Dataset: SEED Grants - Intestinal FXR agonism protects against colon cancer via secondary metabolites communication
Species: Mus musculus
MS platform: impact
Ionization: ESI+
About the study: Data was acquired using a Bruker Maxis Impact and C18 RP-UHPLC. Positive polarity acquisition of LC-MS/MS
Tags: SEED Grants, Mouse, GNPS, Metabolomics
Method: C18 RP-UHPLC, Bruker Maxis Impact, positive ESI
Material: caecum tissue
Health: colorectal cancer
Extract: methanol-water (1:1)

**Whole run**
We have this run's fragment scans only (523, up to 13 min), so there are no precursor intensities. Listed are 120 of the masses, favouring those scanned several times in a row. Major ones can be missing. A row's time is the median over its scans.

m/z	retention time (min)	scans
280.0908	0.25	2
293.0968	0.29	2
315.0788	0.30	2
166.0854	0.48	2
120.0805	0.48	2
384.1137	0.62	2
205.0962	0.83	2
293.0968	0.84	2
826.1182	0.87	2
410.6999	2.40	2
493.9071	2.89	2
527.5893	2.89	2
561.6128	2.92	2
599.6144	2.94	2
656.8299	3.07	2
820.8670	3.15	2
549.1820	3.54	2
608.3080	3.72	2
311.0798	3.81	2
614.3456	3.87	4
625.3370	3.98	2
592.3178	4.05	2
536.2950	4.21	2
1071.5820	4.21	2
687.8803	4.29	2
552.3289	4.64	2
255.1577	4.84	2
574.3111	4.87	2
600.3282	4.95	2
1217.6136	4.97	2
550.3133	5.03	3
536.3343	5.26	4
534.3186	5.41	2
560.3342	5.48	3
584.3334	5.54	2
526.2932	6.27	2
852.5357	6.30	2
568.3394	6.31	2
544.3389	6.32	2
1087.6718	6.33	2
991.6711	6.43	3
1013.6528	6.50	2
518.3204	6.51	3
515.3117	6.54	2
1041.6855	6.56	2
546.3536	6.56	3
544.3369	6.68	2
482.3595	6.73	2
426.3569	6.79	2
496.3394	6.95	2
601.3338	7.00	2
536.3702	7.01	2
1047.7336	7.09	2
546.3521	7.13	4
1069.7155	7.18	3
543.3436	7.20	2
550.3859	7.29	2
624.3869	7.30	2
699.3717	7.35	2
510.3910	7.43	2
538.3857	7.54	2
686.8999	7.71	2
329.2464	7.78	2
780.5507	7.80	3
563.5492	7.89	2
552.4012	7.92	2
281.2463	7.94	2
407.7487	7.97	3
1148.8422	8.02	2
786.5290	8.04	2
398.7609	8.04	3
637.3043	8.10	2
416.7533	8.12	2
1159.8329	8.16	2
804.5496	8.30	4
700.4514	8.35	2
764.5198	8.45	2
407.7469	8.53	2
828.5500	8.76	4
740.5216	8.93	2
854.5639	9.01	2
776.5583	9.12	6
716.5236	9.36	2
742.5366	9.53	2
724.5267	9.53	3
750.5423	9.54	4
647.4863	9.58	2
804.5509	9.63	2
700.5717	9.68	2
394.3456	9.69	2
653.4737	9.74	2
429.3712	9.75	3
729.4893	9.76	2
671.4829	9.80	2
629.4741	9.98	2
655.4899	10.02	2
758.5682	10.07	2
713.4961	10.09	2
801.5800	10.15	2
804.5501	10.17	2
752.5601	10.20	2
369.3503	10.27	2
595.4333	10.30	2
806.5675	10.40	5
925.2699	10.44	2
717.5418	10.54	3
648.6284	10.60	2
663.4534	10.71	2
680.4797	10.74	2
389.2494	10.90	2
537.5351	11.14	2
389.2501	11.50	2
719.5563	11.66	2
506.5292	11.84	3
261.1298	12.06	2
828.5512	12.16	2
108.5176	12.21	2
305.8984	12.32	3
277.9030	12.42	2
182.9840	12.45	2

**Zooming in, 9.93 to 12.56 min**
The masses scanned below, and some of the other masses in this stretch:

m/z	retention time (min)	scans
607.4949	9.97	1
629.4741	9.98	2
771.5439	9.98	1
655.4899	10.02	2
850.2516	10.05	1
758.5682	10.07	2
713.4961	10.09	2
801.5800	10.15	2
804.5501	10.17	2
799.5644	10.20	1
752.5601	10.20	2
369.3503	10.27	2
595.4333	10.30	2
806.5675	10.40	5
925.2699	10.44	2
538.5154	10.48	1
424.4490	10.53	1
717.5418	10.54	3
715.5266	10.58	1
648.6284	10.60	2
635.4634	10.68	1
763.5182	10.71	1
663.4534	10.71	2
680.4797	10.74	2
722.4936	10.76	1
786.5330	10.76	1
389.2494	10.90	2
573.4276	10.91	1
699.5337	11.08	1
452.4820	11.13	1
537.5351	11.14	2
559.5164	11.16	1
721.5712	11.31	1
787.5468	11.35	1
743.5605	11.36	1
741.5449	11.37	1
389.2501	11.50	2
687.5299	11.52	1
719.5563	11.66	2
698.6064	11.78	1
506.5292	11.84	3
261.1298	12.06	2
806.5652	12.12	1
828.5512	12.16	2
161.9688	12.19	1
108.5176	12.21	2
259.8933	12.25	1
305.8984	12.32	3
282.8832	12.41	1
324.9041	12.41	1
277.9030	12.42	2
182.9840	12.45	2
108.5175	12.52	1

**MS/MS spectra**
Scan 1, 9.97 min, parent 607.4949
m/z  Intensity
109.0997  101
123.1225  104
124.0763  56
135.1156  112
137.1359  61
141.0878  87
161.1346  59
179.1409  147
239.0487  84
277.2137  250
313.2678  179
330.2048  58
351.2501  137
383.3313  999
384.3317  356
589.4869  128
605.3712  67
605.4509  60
Tentative composition C37H67O6+. Some main peaks are unassigned, so the spectrum may be mixed.

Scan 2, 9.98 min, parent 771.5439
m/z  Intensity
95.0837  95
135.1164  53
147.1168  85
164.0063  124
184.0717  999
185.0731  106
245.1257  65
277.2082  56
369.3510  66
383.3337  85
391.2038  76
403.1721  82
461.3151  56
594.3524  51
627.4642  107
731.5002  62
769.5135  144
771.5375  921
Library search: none. No formula scored well. By mass alone: 147.1168 C11H15+, 135.1164 C10H15+.

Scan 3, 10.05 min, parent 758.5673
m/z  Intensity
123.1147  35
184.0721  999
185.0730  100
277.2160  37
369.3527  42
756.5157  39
Level 3: PC 34:2 | C42H80NO8P | [M+H]+.

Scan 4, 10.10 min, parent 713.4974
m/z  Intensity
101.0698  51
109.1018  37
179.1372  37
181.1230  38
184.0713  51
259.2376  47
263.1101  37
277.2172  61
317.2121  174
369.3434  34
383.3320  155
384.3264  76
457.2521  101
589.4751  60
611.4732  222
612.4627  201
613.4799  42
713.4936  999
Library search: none. No formula scored well. By mass alone: 109.1018 C8H13+, 101.0698 C4H9N2O+.

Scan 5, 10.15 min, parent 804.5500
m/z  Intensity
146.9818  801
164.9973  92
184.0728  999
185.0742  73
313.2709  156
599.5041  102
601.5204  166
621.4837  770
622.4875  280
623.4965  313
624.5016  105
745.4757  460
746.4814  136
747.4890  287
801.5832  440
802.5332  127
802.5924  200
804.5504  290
The ion is C44H80NNaO8P+. Estimated probability 0.98. Class: Glycerophospholipids.

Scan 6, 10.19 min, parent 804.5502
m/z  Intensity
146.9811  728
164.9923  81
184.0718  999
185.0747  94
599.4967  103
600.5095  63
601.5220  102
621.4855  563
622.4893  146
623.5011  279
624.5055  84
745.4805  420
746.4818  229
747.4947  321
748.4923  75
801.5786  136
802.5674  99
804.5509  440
The ion is C44H80NNaO8P+. Estimated probability 0.98. Class: Glycerophospholipids.

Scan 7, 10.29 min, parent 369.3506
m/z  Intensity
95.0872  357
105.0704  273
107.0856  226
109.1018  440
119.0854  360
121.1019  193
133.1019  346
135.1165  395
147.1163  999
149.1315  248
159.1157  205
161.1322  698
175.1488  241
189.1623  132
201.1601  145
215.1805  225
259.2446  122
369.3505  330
The ion is C27H45+. Estimated probability 1.00. Class: Steroids and steroid derivatives.

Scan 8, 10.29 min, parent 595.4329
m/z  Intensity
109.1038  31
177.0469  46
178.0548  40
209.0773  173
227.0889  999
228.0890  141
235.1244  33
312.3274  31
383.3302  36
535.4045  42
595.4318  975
Tentative composition C36H60NaO5+. Estimated probability 0.59.

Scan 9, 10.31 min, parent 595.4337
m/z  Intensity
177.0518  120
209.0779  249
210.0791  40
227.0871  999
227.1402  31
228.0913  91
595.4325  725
Tentative composition C36H60NaO5+. Estimated probability 0.59. Class: Steroids and steroid derivatives.

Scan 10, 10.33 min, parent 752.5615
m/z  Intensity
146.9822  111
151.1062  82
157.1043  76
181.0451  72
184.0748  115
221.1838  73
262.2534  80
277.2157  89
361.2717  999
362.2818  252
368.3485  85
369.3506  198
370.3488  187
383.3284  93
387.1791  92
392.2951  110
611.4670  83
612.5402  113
Tentative composition C43H79NO7P+. A better scan would help confirm this. Estimated probability 0.64.

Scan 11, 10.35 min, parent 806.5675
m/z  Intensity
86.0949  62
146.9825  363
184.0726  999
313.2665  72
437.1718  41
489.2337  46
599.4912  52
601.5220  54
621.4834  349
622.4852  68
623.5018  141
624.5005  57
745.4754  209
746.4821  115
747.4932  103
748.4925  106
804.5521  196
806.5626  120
Ion C46H81NO8P+, likely [M+H]+ of C46H80NO8P; structure open. Estimated probability 0.88. Class: Glycerophospholipids. A better scan would help confirm this.

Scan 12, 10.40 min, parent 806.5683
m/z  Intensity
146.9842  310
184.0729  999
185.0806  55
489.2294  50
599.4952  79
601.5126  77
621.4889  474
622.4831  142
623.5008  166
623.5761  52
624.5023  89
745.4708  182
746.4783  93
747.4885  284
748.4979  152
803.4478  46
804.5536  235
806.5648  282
Ion C46H81NO8P+, likely [M+H]+ of C46H80NO8P; structure open. Estimated probability 0.89. Class: Glycerophospholipids.

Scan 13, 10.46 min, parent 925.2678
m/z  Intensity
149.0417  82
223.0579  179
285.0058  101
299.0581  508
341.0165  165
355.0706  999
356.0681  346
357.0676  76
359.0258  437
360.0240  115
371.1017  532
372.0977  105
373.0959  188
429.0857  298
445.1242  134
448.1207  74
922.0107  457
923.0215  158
Likely siloxane background ion. Estimated probability 0.95.

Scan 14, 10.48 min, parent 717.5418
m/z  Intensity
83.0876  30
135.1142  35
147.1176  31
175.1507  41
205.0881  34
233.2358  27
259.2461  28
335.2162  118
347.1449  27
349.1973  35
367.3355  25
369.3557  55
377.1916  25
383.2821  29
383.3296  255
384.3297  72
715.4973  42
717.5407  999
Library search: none. Formula candidates: C39H77N2O7S+ 0.09.

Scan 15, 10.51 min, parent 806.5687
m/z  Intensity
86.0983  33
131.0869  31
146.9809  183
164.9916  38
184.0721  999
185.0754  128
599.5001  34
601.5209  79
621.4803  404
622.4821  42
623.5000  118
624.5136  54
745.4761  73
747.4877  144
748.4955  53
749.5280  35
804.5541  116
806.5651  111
Ion C46H81NO8P+, likely [M+H]+ of C46H80NO8P; structure open. Estimated probability 0.90. Class: Glycerophospholipids.

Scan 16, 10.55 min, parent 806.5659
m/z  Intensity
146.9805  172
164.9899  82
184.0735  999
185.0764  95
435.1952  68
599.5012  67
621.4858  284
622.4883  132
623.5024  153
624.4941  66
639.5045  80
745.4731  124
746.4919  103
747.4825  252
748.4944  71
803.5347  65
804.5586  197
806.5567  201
Ion C46H81NO8P+, likely [M+H]+ of C46H80NO8P; structure open. Estimated probability 0.89. Class: Glycerophospholipids.

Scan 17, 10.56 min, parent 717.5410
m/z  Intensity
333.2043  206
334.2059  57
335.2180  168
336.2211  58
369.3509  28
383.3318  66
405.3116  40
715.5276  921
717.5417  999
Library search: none. Formula candidates: C39H77N2O7S+ 0.09.

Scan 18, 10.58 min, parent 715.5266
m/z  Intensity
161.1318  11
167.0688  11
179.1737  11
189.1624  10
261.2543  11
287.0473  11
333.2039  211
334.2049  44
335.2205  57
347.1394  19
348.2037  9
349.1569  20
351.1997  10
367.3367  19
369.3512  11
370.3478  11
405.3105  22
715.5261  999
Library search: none. Formula candidates: C39H75N2O7S+ 0.09. By mass alone: 161.1318 C12H17+.

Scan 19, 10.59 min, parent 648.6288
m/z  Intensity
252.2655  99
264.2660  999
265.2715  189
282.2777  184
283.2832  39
Fragments are those of a ceramide. Mass fits Cer 18:1;O2/24:1, C42H81NO3, as [M+H]+.

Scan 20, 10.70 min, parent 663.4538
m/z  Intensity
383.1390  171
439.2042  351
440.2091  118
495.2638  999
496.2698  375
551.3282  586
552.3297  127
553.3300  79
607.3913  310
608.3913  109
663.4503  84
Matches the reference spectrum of Tris(2,4-di-tert-butylphenyl)phosphate. Formula C42H63O4P, ion [M+H]+, structure CC(C)(C)c1ccc(OP(=O)(Oc2ccc(C(C)(C)C)cc2C(C)(C)C)Oc2ccc(C(C)(C)C)cc2C(C)(C)C)c(C(C)(C)C)c1. Class: Organic acids and derivatives > Organic phosphoric acids and derivatives.

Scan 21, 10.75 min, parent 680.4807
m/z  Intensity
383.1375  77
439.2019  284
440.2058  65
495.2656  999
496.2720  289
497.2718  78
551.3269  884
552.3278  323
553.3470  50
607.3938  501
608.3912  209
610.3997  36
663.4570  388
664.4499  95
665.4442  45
Comes out with scan 20, and together they fit one molecule, C42H63O4P, as [M+H]+ there and [M+NH4]+ here. Likely Tris(2,4-di-tert-butylphenyl)phosphate, CC(C)(C)c1ccc(OP(=O)(Oc2ccc(C(C)(C)C)cc2C(C)(C)C)Oc2ccc(C(C)(C)C)cc2C(C)(C)C)c(C(C)(C)C)c1 (C42H63O4P, [M+NH4]+). Estimated probability 0.79. Class: Organic phosphoric acids and derivatives.
Candidates for C42H63O4P [M+NH4]+, with the chance of each:
- Tris(2,4-di-tert-butylphenyl)phosphate, CC(C)(C)c1ccc(OP(=O)(Oc2ccc(C(C)(C)C)cc2C(C)(C)C)Oc2ccc(C(C)(C)C)cc2C(C)(C)C)c(C(C)(C)C)c1, p=0.79
- none of these, p=0.21

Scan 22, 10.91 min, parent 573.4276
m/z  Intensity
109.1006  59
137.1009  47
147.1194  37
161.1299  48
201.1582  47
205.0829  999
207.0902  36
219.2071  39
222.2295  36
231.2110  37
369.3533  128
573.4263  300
Tentative composition C37H58NaO3+. Estimated probability 0.67.

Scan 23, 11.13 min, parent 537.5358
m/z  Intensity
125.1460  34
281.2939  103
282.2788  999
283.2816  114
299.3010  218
[M+H]+ of C34H68N2O2; a weak lead is N-[2-(hexadecanoylamino)ethyl]hexadecanamide, CCCCCCCCCCCCCCCC(=O)NCCNC(=O)CCCCCCCCCCCCCCC or something close to it. Estimated probability 0.68. Class: Fatty Acyls.

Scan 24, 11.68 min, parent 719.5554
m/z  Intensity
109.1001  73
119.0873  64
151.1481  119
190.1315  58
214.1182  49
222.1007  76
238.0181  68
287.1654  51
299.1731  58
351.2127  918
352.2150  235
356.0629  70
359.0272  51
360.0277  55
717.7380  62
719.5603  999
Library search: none. No formula scored well. By mass alone: 151.1481 C11H19+, 109.1001 C8H13+.

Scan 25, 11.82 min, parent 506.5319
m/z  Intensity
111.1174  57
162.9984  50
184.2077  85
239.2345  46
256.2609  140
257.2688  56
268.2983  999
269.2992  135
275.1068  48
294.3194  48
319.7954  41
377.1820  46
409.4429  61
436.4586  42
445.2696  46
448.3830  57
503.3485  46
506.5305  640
Ion C34H68NO+, likely [M+H]+ of C34H67NO; structure open. A better scan would help confirm this. Estimated probability 0.92.
Candidates for C34H67NO [M+H]+, with the chance of each:
- N-[(Z)-octadec-9-enyl]hexadecanamide, CCCCCCCCC=CCCCCCCCCNC(=O)CCCCCCCCCCCCCCC, p=0.45
- none of these, p=0.55

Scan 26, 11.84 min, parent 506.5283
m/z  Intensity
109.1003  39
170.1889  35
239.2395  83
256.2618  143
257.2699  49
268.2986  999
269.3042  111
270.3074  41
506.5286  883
The ion is C34H68NO+. Estimated probability 1.00. Class: Fatty Acyls.

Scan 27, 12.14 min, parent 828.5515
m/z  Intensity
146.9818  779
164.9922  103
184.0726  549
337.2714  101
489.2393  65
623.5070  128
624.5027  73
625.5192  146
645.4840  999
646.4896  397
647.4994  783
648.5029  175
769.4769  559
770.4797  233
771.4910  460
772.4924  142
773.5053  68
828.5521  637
The ion is C46H80NNaO8P+. Estimated probability 0.98. Class: Glycerophospholipids.

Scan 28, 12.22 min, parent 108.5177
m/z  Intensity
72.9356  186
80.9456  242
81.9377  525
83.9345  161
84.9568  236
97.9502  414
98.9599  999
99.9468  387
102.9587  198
Likely inorganic or metal-containing ion. Estimated probability 0.80.

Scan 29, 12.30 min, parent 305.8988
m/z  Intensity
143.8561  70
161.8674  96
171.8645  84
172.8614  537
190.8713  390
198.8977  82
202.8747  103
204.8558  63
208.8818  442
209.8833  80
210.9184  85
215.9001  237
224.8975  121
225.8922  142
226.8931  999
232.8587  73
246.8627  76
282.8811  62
Likely inorganic or metal-containing ion. Estimated probability 0.80.

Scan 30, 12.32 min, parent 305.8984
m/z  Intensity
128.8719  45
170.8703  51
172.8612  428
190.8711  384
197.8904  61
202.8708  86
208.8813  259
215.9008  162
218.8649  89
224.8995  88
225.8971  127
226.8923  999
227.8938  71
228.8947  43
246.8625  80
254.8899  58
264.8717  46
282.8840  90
Likely inorganic or metal-containing ion. Estimated probability 0.80.

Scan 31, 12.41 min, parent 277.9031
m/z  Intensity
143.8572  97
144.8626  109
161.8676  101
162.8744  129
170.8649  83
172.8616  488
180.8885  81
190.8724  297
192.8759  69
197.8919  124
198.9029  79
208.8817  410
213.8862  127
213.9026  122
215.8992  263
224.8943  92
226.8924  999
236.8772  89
Likely inorganic or metal-containing ion. Estimated probability 0.80.

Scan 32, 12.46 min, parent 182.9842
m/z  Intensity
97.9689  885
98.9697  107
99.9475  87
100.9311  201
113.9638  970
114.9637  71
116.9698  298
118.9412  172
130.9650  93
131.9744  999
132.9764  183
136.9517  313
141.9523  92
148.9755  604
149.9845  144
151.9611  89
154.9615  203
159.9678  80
Likely inorganic or metal-containing ion. Estimated probability 0.80.

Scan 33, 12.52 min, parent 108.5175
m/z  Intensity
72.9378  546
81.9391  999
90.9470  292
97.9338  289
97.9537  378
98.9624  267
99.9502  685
Likely inorganic or metal-containing ion. Estimated probability 0.80.

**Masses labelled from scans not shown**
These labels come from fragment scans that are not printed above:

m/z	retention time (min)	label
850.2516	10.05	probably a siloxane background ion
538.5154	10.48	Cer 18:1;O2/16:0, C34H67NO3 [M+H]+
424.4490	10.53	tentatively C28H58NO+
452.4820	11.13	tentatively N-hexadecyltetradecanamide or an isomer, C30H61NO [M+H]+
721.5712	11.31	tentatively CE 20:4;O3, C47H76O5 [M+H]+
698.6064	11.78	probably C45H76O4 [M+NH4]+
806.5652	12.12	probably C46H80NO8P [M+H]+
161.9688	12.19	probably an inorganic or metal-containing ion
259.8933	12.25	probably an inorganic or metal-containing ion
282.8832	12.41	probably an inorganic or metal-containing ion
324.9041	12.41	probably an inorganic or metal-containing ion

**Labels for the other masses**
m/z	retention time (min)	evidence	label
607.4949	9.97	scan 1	tentatively C37H67O6+ (the spectrum may be mixed)
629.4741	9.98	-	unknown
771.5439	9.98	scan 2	unknown
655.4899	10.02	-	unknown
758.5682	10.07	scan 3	PC 34:2, C42H80NO8P [M+H]+
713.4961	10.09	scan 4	unknown
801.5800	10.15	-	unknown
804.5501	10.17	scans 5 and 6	C44H80NNaO8P+
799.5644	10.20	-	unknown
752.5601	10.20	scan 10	tentatively C43H79NO7P+
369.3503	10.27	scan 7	C27H45+
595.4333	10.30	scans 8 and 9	tentatively C36H60NaO5+
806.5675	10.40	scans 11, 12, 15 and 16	probably C46H80NO8P [M+H]+
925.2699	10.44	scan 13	probably a siloxane background ion
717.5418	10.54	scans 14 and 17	unknown
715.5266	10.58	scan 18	unknown
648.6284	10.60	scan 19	Cer 18:1;O2/24:1, C42H81NO3 [M+H]+
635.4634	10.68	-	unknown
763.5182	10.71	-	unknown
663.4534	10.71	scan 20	putatively Tris(2,4-di-tert-butylphenyl)phosphate, C42H63O4P [M+H]+, usually a lab contaminant
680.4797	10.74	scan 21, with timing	probably [M+NH4]+ of the molecule that gives 663.4534 (putatively Tris(2,4-di-tert-butylphenyl)phosphate), usually a lab contaminant
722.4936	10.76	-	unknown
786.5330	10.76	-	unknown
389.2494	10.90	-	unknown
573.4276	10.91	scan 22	tentatively C37H58NaO3+
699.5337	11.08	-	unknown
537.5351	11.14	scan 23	tentatively N-[2-(hexadecanoylamino)ethyl]hexadecanamide or an isomer, C34H68N2O2 [M+H]+, usually a lab contaminant
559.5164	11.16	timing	probably [M+Na]+ of the molecule that gives 537.5351 (tentatively N-[2-(hexadecanoylamino)ethyl]hexadecanamide or an isomer), usually a lab contaminant
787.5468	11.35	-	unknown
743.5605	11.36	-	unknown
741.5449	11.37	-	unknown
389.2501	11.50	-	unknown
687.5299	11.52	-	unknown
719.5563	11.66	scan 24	unknown
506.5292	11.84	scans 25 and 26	probably C34H67NO [M+H]+
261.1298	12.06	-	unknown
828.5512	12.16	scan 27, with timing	probably [M+Na]+ of the molecule that gives 806.5652 (C46H80NO8P)
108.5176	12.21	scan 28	probably an inorganic or metal-containing ion
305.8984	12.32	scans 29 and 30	probably an inorganic or metal-containing ion
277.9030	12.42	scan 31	probably an inorganic or metal-containing ion
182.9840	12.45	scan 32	probably an inorganic or metal-containing ion
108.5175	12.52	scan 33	probably an inorganic or metal-containing ion

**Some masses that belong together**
- At 10.71 min, 2 masses probably come from one molecule, putatively Tris(2,4-di-tert-butylphenyl)phosphate (C42H63O4P), usually a lab contaminant: 663.4534 [M+H]+ and 680.4797 [M+NH4]+.
- At 11.14 min, 2 masses probably come from one molecule, tentatively N-[2-(hexadecanoylamino)ethyl]hexadecanamide or an isomer (C34H68N2O2), usually a lab contaminant: 537.5351 [M+H]+ and 559.5164 [M+Na]+.
- At 12.12 min, 2 masses probably come from one molecule, C46H80NO8P: 806.5652 [M+H]+ and 828.5512 [M+Na]+.